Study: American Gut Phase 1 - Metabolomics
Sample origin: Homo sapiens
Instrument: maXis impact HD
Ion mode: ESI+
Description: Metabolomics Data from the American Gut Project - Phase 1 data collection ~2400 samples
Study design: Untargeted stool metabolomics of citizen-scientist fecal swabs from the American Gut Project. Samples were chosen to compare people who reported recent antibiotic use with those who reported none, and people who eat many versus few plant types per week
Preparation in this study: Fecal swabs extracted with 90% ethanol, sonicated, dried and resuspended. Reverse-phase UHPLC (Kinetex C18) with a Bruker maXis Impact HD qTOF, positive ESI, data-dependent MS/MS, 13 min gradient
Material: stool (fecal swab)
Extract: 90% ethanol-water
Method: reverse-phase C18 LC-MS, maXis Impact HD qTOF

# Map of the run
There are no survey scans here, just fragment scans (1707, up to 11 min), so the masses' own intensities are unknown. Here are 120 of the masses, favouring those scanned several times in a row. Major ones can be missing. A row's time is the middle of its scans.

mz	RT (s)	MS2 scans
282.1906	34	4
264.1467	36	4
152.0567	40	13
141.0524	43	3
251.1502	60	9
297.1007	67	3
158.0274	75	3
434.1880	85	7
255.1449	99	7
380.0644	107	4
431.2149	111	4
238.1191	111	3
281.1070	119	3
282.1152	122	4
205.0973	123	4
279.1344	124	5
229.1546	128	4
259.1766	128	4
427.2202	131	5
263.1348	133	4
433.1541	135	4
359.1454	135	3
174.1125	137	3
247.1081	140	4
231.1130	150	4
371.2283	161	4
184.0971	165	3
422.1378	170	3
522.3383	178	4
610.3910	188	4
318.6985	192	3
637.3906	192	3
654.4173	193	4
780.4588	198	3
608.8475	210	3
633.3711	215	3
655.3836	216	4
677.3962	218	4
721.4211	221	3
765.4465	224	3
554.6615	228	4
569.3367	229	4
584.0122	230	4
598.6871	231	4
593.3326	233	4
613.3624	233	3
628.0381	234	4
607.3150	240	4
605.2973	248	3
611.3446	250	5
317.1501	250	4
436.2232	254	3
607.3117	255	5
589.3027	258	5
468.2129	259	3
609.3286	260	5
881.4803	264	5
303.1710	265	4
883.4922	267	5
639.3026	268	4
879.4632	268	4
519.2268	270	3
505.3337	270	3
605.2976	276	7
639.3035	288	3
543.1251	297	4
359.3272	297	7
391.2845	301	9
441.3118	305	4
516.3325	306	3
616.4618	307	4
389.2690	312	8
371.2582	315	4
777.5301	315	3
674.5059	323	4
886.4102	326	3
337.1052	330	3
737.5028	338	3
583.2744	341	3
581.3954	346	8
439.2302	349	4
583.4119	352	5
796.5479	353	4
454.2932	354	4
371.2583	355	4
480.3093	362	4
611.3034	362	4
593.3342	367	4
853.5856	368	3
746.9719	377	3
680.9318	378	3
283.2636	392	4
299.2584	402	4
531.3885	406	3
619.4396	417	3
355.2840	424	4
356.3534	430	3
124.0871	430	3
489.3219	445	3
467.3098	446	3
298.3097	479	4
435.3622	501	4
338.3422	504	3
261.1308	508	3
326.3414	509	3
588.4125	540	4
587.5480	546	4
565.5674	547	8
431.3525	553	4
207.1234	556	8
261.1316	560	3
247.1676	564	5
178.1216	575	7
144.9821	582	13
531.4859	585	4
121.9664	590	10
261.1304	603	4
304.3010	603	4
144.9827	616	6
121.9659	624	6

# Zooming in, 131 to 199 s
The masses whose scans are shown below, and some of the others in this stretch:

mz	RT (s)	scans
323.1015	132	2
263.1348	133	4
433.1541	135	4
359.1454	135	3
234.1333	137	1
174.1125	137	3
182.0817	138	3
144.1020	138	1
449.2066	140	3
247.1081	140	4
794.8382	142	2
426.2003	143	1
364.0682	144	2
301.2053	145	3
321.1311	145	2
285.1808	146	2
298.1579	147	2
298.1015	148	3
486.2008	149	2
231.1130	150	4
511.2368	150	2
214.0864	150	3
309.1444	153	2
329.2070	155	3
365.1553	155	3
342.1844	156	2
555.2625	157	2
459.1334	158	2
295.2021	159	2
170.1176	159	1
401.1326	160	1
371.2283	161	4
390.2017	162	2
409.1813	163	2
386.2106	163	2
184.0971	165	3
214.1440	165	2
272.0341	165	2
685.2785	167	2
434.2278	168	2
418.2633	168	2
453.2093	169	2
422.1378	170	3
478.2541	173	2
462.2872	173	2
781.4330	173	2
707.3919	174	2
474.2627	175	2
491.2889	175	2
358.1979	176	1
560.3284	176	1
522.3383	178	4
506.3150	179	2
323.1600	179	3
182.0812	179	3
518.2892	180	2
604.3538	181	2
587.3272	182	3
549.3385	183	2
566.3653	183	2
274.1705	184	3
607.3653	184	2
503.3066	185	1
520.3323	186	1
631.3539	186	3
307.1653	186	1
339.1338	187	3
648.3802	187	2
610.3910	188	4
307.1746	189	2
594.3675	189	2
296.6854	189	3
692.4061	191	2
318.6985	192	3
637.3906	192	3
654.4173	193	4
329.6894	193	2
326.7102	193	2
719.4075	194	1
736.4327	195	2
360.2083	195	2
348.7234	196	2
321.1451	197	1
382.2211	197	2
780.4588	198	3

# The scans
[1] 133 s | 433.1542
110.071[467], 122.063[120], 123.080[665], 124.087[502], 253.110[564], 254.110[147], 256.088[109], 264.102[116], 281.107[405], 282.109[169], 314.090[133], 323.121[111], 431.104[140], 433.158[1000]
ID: Low-mass fragments fit 124.087 C6H10N3+, 110.071 C5H8N3+.

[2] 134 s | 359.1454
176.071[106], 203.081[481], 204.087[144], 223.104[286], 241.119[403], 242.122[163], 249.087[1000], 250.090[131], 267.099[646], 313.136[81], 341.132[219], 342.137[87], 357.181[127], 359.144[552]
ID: Tentative composition C15H23N2O8+. This scan alone may not settle the call.

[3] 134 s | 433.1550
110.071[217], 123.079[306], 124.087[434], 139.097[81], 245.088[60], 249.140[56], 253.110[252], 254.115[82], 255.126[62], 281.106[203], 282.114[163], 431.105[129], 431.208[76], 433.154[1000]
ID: Low-mass fragments fit 124.087 C6H10N3+, 110.071 C5H8N3+.

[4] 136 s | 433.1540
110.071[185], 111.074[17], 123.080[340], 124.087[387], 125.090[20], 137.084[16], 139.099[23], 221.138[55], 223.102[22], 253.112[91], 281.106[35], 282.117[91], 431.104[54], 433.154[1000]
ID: Low-mass fragments fit 124.087 C6H10N3+, 110.071 C5H8N3+.

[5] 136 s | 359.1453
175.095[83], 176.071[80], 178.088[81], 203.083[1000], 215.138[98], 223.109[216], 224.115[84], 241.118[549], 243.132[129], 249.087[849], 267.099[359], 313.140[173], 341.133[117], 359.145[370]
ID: C15H23N2O8+; most likely C15H22N2O8 as [M+H]+. No structure assigned. (p = 0.78).
Peak formulas, by exact mass:
359.145 precursor
313.140 C14H21N2O6+ (CH2O2 lost)
249.087 C12H13N2O4+
241.118 C11H17N2O4+
223.109 C11H15N2O3+
215.138 C10H19N2O3+
176.071 C10H10NO2+

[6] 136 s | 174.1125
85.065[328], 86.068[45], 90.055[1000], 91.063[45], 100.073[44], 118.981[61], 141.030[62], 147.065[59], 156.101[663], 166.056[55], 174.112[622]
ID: C8H16NO3+; most likely C8H15NO3 as [M+H]+. No structure assigned. This scan alone may not settle the call. (p = 0.87).
Candidates for C8H15NO3 [M+H]+, with the chance of each:
swainsonine, OC1CN2CCCC(O)C2C1O (0.36)
8-methyl-8-azabicyclo[3.2.1]octane-3,6,7-triol, CN1C2CC(O)CC1C(O)C2O (0.04)
1,2,3,5,6,7,8,8a-octahydroindolizine-1,7,8-triol, OC1CCN2CCC(O)C2C1O (0.03)
none of these (0.57)
Peak formulas, by exact mass:
174.112 precursor
156.101 C8H14NO2+ (H2O lost)
90.055 C3H8NO2+ (C5H8O lost)
85.065 C5H9O+ (C3H7NO2 lost)

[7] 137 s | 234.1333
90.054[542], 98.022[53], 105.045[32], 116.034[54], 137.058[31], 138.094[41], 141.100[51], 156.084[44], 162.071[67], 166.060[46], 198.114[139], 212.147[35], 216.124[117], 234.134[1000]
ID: Tentative composition C10H20NO5+. (p = 0.64).
Peak formulas, by exact mass:
234.134 precursor
216.124 C10H18NO4+ (H2O lost)
116.034 C4H6NO3+
90.054 C3H8NO2+

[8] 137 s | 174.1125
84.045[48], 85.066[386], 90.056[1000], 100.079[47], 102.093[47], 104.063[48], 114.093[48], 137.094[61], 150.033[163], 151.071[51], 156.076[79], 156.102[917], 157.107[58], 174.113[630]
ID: C8H16NO3+; most likely C8H15NO3 as [M+H]+. No structure assigned. This scan alone may not settle the call. (p = 0.87).
Candidates for C8H15NO3 [M+H]+, with the chance of each:
swainsonine, OC1CN2CCCC(O)C2C1O (0.36)
8-methyl-8-azabicyclo[3.2.1]octane-3,6,7-triol, CN1C2CC(O)CC1C(O)C2O (0.04)
1,2,3,5,6,7,8,8a-octahydroindolizine-1,7,8-triol, OC1CCN2CCC(O)C2C1O (0.03)
none of these (0.57)
Peak formulas, by exact mass:
174.113 precursor
156.102 C8H14NO2+ (H2O lost)
90.056 C3H8NO2+ (C5H8O lost)
85.066 C5H9O+ (C3H7NO2 lost)
84.045 C4H6NO+ (C4H10O2 lost)

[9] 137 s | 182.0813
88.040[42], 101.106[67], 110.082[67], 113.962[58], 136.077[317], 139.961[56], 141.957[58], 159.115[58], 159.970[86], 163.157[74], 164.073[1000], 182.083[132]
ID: Ion formula C9H12NO3+; adduct and structure open. This scan alone may not settle the call.

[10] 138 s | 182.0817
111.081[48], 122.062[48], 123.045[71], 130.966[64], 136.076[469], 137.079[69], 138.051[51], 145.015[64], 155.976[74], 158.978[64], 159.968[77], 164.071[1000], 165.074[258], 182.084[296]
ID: C9H12NO3+; most likely C9H11NO3 as [M+H]+. No structure assigned. This scan alone may not settle the call. (p = 0.80).
Peak formulas, by exact mass:
164.071 C9H10NO2+ (H2O lost)
136.076 C8H10NO+ (CH2O2 lost)
111.081 C7H11O+ (C2HNO2 lost)

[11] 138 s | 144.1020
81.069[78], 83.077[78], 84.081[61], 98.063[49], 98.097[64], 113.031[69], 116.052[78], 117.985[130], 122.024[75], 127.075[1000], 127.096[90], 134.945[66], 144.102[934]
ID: Ion formula C7H14NO2+; adduct and structure open. (p = 0.97).
Peak formulas, by exact mass:
144.102 precursor
127.075 C7H11O2+ (NH3 lost)
98.097 C6H12N+ (CH2O2 lost)
84.081 C5H10N+ (C2H4O2 lost)
81.069 C6H9+ (CH5NO2 lost)

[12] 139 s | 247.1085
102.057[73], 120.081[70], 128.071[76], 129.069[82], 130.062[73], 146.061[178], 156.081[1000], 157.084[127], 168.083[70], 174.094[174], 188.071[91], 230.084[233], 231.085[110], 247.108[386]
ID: Ion formula C13H15N2O3+; adduct and structure open. This scan alone may not settle the call. (p = 0.96).
Peak formulas, by exact mass:
247.108 precursor
188.071 C11H10NO2+ (C2H5NO lost)
156.081 C11H10N+ (C2H5NO3 lost)
129.069 C10H9+
128.071 C6H10NO2+
120.081 C8H10N+

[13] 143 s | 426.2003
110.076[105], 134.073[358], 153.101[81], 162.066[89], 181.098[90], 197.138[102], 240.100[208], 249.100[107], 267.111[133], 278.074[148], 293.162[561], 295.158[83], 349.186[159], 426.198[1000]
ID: Not annotated.

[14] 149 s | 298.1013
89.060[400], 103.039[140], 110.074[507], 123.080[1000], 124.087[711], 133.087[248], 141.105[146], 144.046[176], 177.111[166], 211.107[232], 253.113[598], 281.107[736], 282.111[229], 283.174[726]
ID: Low-mass fragments fit 124.087 C6H10N3+, 103.039 C4H7O3+, 89.060 C4H9O2+.

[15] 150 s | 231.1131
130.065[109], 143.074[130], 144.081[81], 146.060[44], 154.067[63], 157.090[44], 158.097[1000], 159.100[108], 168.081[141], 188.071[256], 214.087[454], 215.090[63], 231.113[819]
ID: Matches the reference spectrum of Tetrahydroharman-3-carboxylic acid. Formula C13H14N2O2, ion [M+H]+, structure CC1NC(C(=O)O)Cc2c1[nH]c1ccccc21.
Peak formulas, by exact mass:
231.113 precursor
214.087 C13H12NO2+ (NH3 lost)
188.071 C11H10NO2+ (C2H5N lost)
168.081 C12H10N+ (CH5NO2 lost)
158.097 C11H12N+ (C2H3NO2 lost)
146.060 C9H8NO+ (C4H7NO lost)
144.081 C10H10N+ (C3H5NO2 lost)
143.074 C10H9N+•
130.065 C9H8N+ indolylmethyl (quinolinium)

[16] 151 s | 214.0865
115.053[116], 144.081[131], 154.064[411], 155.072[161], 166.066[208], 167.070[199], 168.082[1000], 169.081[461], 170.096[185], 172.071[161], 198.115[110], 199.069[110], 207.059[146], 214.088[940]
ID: Elutes with scan 15, and together they fit one molecule, C13H14N2O2, as [M+H]+ there and [M+H-NH3]+ here. So this ion is probably C13H12NO2+.
Candidates for C13H11NO2 [M+H]+, with the chance of each:
2,3-dihydro-1H-cyclopenta[b]quinoline-9-carboxylic acid, O=C(O)c1c2c(nc3ccccc13)CCC2 (0.15)
none of these (0.85)
Peak formulas, by exact mass:
214.088 precursor
170.096 C12H12N+ (CO2 lost)
168.082 C12H10N+ (CH2O2 lost)
166.066 C12H8N+ (CH4O2 lost)
155.072 C11H9N+•
154.064 C11H8N+ (C2H4O2 lost)
144.081 C10H10N+ (C3H2O2 lost)
115.053 C9H7+ (C4H5NO2 lost)

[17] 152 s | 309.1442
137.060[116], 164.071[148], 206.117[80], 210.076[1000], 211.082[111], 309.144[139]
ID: C15H21N2O5+; most likely C15H20N2O5 as [M+H]+. No structure assigned. (p = 0.84).
Peak formulas, by exact mass:
309.144 precursor
210.076 C10H12NO4+ (C5H9NO lost)
206.117 C12H16NO2+
164.071 C9H10NO2+
137.060 C8H9O2+

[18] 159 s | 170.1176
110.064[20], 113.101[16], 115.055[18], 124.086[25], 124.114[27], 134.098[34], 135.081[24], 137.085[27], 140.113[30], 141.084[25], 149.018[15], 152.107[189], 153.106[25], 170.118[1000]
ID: Ion formula C9H16NO2+; adduct and structure open. (p = 0.98).
Peak formulas, by exact mass:
170.118 precursor
152.107 C9H14NO+ (H2O lost)
135.081 C9H11O+ (H2O + NH3 lost)

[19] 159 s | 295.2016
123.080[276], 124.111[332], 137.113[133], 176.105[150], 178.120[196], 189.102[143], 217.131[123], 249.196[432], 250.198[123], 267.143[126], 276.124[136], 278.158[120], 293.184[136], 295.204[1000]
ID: Neutral losses: CH2O2 to 249.196.

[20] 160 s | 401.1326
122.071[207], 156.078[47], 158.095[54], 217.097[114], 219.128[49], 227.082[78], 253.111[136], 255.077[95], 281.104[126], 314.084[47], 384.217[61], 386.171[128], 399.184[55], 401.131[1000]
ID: Not annotated.

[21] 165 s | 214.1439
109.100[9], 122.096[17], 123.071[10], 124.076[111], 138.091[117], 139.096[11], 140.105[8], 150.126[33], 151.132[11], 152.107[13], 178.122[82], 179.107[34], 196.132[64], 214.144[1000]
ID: C11H20NO3+; most likely C11H19NO3 as [M+H]+. No structure assigned. (p = 0.96).
Peak formulas, by exact mass:
214.144 precursor
196.132 C11H18NO2+ (H2O lost)
179.107 C11H15O2+ (H2O + NH3 lost)
178.122 C11H16NO+ (2 H2O lost)
152.107 C9H14NO+ (C2H6O2 lost)
138.091 C8H12NO+ (C3H8O2 lost)
124.076 C7H10NO+ (C4H10O2 lost)
122.096 C8H12N+ (C3H8O3 lost)
109.100 C8H13+

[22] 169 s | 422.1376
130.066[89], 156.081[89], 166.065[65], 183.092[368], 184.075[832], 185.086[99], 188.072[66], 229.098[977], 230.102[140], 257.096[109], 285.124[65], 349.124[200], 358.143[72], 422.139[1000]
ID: Low-mass fragments fit 156.081 C11H10N+.

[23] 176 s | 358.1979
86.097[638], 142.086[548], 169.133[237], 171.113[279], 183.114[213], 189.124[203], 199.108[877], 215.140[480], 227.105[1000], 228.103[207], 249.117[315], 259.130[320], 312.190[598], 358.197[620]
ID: C16H28N3O6+; most likely C16H27N3O6 as [M+H]+. No structure assigned. (p = 0.93).
Peak formulas, by exact mass:
358.197 precursor
259.130 C11H19N2O5+ (C5H9NO lost)
228.103 C14H14NO2+
227.105 C13H13N3O+•
199.108 C9H15N2O3+
189.124 C8H17N2O3+
171.113 C8H15N2O2+
169.133 C9H17N2O+
142.086 C7H12NO2+
86.097 C5H12N+

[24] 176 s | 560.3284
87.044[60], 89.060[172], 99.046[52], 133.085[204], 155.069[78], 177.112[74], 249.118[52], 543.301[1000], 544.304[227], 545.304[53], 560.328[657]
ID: C24H50NO13+; most likely C24H46O13 as [M+NH4]+. No structure assigned. (p = 0.95).
Peak formulas, by exact mass:
560.328 precursor
543.301 C24H47O13+ (NH3 lost)
177.112 C8H17O4+
155.069 C8H11O3+
133.085 C6H13O3+
89.060 C4H9O2+
87.044 C4H7O2+

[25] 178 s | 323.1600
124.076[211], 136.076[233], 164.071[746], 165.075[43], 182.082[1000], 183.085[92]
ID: Tentative composition C16H23N2O5+. (p = 0.51).
Peak formulas, by exact mass:
182.082 C9H12NO3+
164.071 C9H10NO2+
136.076 C8H10NO+
124.076 C7H10NO+

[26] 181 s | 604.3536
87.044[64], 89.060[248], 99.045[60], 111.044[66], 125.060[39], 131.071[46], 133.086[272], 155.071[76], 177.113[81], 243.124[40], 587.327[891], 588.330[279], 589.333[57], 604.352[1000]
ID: C26H54NO14+; most likely C26H50O14 as [M+NH4]+. No structure assigned. (p = 0.95).
Peak formulas, by exact mass:
604.352 precursor
587.327 C26H51O14+ (NH3 lost)
133.086 C6H13O3+
131.071 C6H11O3+
125.060 C7H9O2+
111.044 C6H7O2+
99.045 C5H7O2+
89.060 C4H9O2+
87.044 C4H7O2+

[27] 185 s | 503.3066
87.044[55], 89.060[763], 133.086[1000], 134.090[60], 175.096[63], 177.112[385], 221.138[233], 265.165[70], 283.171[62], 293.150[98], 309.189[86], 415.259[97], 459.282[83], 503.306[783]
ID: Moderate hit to undecaethylene glycol, C(COCCOCCOCCOCCOCCOCCOCCO)OCCOCCOCCO; C22H46O12 as [M+H]+. The formula is firmer than the structure.
Peak formulas, by exact mass:
503.306 precursor
265.165 C12H25O6+
221.138 C10H21O5+
177.112 C8H17O4+
175.096 C8H15O4+
133.086 C6H13O3+
89.060 C4H9O2+
87.044 C4H7O2+

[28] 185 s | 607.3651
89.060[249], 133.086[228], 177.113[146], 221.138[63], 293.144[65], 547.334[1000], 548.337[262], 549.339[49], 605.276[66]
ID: Low-mass fragments fit 133.086 C6H13O3+, 89.060 C4H9O2+.

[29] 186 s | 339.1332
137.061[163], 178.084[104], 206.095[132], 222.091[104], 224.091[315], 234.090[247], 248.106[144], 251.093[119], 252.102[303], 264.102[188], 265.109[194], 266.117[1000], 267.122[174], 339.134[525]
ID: [M+H]+ of C19H18N2O4; a weak lead is COc1cc(C2NC(C(=O)O)Cc3c2[nH]c2ccccc32)ccc1O or something close to it. (p = 0.51).
Candidates for C19H18N2O4 [M+H]+, with the chance of each:
COc1cc(C2NC(C(=O)O)Cc3c2[nH]c2ccccc32)ccc1O (0.27)
COc1ccc(C2NC(C(=O)O)Cc3c2[nH]c2ccccc32)cc1O (0.15)
none of these (0.58)
Peak formulas, by exact mass:
339.134 precursor
266.117 C17H16NO2+ (C2H3NO2 lost)
265.109 C17H15NO2+•
264.102 C17H14NO2+ (C2H5NO2 lost)
252.102 C16H14NO2+ (C3H5NO2 lost)
251.093 C16H13NO2+•
224.091 C11H14NO4+
222.091 C15H12NO+
206.095 C12H14O3+•

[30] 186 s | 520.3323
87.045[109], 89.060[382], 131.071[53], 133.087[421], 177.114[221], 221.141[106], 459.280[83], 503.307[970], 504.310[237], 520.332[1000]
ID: Comes out with scan 27, and the two masses fit one molecule, C22H46O12, as [M+H]+ there and [M+NH4]+ here. That would make the ion C22H50NO12+.
Peak formulas, by exact mass:
520.332 precursor
503.307 C22H47O12+ (NH3 lost)
459.280 C20H43O11+ (C2H7NO lost)
221.141 C13H19NO2+•
177.114 C11H15NO+•
133.087 C6H13O3+
131.071 C6H11O3+
89.060 C4H9O2+
87.045 C4H7O2+

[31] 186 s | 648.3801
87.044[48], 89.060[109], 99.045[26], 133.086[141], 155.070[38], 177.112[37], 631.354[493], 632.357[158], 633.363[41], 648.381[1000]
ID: C28H58NO15+; most likely C28H54O15 as [M+NH4]+. No structure assigned. (p = 0.94).
Candidates for C28H54O15 [M+NH4]+, with the chance of each:
OCCOCCOCCOCCOCCOCCOC1COC2C(OCCOCCOCCOCCOCCO)COC12 (in silico) (0.08)
O=C(O)CCCCC(=O)OCCOCCOCCOCCOCCOCCOCCOCCOCCOCCOCCO (0.05)
none of these (0.87)
Peak formulas, by exact mass:
648.381 precursor
631.354 C28H55O15+ (NH3 lost)
177.112 C8H17O4+
155.070 C8H11O3+
133.086 C6H13O3+
99.045 C5H7O2+
89.060 C4H9O2+
87.044 C4H7O2+

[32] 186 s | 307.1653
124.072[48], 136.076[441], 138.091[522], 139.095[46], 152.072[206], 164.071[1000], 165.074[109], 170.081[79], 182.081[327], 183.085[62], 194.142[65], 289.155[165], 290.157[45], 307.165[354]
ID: Ion formula C16H23N2O4+; adduct and structure open. (p = 0.99).
Peak formulas, by exact mass:
307.165 precursor
289.155 C16H21N2O3+ (H2O lost)
182.081 C9H12NO3+
170.081 C8H12NO3+
164.071 C9H10NO2+
138.091 C8H12NO+
136.076 C8H10NO+

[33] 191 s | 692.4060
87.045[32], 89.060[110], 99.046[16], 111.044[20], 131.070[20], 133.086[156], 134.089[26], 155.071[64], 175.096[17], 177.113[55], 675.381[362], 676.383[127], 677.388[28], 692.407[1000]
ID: C30H62NO16+; most likely C30H58O16 as [M+NH4]+. No structure assigned. (p = 0.92).
Candidates for C30H58O16 [M+NH4]+, with the chance of each:
OCCOCCOCCOCCOCCOCCOC1COC2C(OCCOCCOCCOCCOCCOCCO)COC12 (in silico) (0.08)
O=C(O)CCCCC(=O)OCCOCCOCCOCCOCCOCCOCCOCCOCCOCCOCCOCCO (0.04)
O=C(CCCCC(=O)OCCOCCOCCOCCOCCOCCO)OCCOCCOCCOCCOCCOCCO (in silico) (0.03)
none of these (0.85)
Peak formulas, by exact mass:
692.407 precursor
675.381 C30H59O16+ (NH3 lost)
177.113 C8H17O4+
175.096 C8H15O4+
155.071 C8H11O3+
133.086 C6H13O3+
131.070 C6H11O3+
111.044 C6H7O2+
89.060 C4H9O2+
87.045 C4H7O2+

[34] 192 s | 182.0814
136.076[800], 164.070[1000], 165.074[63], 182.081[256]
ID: C9H12NO3+; most likely C9H11NO3 as [M+H]+. No structure assigned. (p = 0.99).
Peak formulas, by exact mass:
182.081 precursor
164.070 C9H10NO2+ (H2O lost)
136.076 C8H10NO+ (CH2O2 lost)

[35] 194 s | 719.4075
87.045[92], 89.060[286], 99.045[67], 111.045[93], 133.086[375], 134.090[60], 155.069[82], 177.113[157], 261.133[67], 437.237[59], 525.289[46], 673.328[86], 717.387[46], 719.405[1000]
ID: Low-mass fragments fit 133.086 C6H13O3+.

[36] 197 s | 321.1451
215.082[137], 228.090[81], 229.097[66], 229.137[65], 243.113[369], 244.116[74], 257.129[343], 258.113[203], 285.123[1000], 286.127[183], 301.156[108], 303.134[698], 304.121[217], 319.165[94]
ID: C16H21N2O5+; most likely C16H20N2O5 as [M+H]+. No structure assigned. (p = 0.87).
Peak formulas, by exact mass:
303.134 C16H19N2O4+ (H2O lost)
285.123 C16H17N2O3+ (2 H2O lost)
258.113 C15H16NO3+ (CH5NO2 lost)
257.129 C15H17N2O2+ (CH2O2 + H2O lost)
243.113 C14H15N2O2+ (C2H6O3 lost)
229.097 C13H13N2O2+ (C3H8O3 lost)
215.082 C12H11N2O2+

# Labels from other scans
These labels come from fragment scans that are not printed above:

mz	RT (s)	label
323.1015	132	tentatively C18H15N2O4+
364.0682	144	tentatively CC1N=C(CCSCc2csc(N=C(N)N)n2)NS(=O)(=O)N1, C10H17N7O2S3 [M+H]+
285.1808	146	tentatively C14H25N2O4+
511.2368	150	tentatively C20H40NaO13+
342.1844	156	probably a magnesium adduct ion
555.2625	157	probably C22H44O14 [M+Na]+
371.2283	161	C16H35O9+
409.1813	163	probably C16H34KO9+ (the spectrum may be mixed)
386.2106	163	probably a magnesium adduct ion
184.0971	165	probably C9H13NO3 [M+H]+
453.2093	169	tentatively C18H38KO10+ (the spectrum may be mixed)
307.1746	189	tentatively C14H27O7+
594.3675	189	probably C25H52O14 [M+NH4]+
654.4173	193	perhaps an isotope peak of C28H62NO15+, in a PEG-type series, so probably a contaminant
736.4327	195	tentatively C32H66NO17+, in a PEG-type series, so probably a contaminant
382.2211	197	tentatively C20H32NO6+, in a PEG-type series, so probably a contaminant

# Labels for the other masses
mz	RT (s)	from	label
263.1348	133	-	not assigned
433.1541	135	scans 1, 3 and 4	not assigned
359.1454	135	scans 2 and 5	probably C15H22N2O8 [M+H]+
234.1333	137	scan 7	tentatively C10H20NO5+
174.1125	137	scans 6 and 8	probably C8H15NO3 [M+H]+
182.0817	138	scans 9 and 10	probably C9H11NO3 [M+H]+
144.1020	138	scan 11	C7H14NO2+
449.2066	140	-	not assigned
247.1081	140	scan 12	probably C13H15N2O3+
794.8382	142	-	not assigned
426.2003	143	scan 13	not assigned
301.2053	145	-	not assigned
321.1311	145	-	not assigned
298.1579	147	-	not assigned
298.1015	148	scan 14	not assigned
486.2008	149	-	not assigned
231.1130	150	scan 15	putatively Tetrahydroharman-3-carboxylic acid, C13H14N2O2 [M+H]+
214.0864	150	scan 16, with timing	probably [M+H-NH3]+ of the molecule that gives 231.1130 (putatively Tetrahydroharman-3-carboxylic acid)
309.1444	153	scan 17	probably C15H20N2O5 [M+H]+
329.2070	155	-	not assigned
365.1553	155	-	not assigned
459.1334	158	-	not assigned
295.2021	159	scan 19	not assigned
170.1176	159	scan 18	C9H16NO2+
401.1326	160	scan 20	not assigned
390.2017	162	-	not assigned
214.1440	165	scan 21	probably C11H19NO3 [M+H]+
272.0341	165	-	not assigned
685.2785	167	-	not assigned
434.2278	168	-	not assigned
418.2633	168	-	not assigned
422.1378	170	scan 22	not assigned
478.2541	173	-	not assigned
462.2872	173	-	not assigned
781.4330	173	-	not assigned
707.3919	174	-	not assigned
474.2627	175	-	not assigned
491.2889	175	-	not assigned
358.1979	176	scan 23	probably C16H27N3O6 [M+H]+
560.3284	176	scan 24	probably C24H46O13 [M+NH4]+, in a PEG-type series, so probably a contaminant
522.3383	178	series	likely a PEG-type polymer or detergent, one of a series 44.026 Da apart in neutral mass
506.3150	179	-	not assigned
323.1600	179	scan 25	tentatively C16H23N2O5+
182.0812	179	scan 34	probably C9H11NO3 [M+H]+
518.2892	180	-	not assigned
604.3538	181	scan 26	probably C26H50O14 [M+NH4]+, in a PEG-type series, so probably a contaminant
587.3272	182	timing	probably [M+H]+ of the molecule that gives 604.3538 (C26H50O14), in a PEG-type series, so probably a contaminant
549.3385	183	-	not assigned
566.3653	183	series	likely a PEG-type polymer or detergent, one of a series 44.026 Da apart in neutral mass
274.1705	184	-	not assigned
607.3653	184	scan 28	not assigned
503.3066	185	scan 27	tentatively undecaethylene glycol or an isomer, C22H46O12 [M+H]+, usually a lab contaminant
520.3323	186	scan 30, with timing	probably [M+NH4]+ of the molecule that gives 503.3066 (tentatively undecaethylene glycol or an isomer), usually a lab contaminant
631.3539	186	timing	probably [M+H]+ of the molecule that gives 648.3802 (C28H54O15), in a PEG-type series, so probably a contaminant
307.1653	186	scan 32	C16H23N2O4+
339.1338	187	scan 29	tentatively COc1cc(C2NC(C(=O)O)Cc3c2[nH]c2ccccc32)ccc1O or an isomer, C19H18N2O4 [M+H]+
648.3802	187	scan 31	probably C28H54O15 [M+NH4]+, in a PEG-type series, so probably a contaminant
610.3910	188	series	likely a PEG-type polymer or detergent, one of a series 44.026 Da apart in neutral mass
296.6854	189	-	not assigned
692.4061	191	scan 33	probably C30H58O16 [M+NH4]+, in a PEG-type series, so probably a contaminant
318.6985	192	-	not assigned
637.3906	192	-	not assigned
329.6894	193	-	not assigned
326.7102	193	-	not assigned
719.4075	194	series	likely a PEG-type polymer or detergent, one of a series 44.026 Da apart in neutral mass
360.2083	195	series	likely a PEG-type polymer or detergent, one of a series 44.026 Da apart in neutral mass
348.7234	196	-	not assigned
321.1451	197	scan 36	probably C16H20N2O5 [M+H]+
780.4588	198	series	likely a PEG-type polymer or detergent, one of a series 44.026 Da apart in neutral mass

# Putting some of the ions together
- At 150 s, 2 masses probably come from one molecule, putatively Tetrahydroharman-3-carboxylic acid (C13H14N2O2): 231.1130 [M+H]+ and 214.0864 [M+H-NH3]+.
- At 181 s, 2 masses probably come from one molecule, C26H50O14, in a PEG-type series, so probably a contaminant: 604.3538 [M+NH4]+ and 587.3272 [M+H]+.
- At 185 s, 2 masses probably come from one molecule, tentatively undecaethylene glycol or an isomer (C22H46O12), usually a lab contaminant: 503.3066 [M+H]+ and 520.3323 [M+NH4]+.
- At 187 s, 2 masses probably come from one molecule, C28H54O15, in a PEG-type series, so probably a contaminant: 648.3802 [M+NH4]+ and 631.3539 [M+H]+.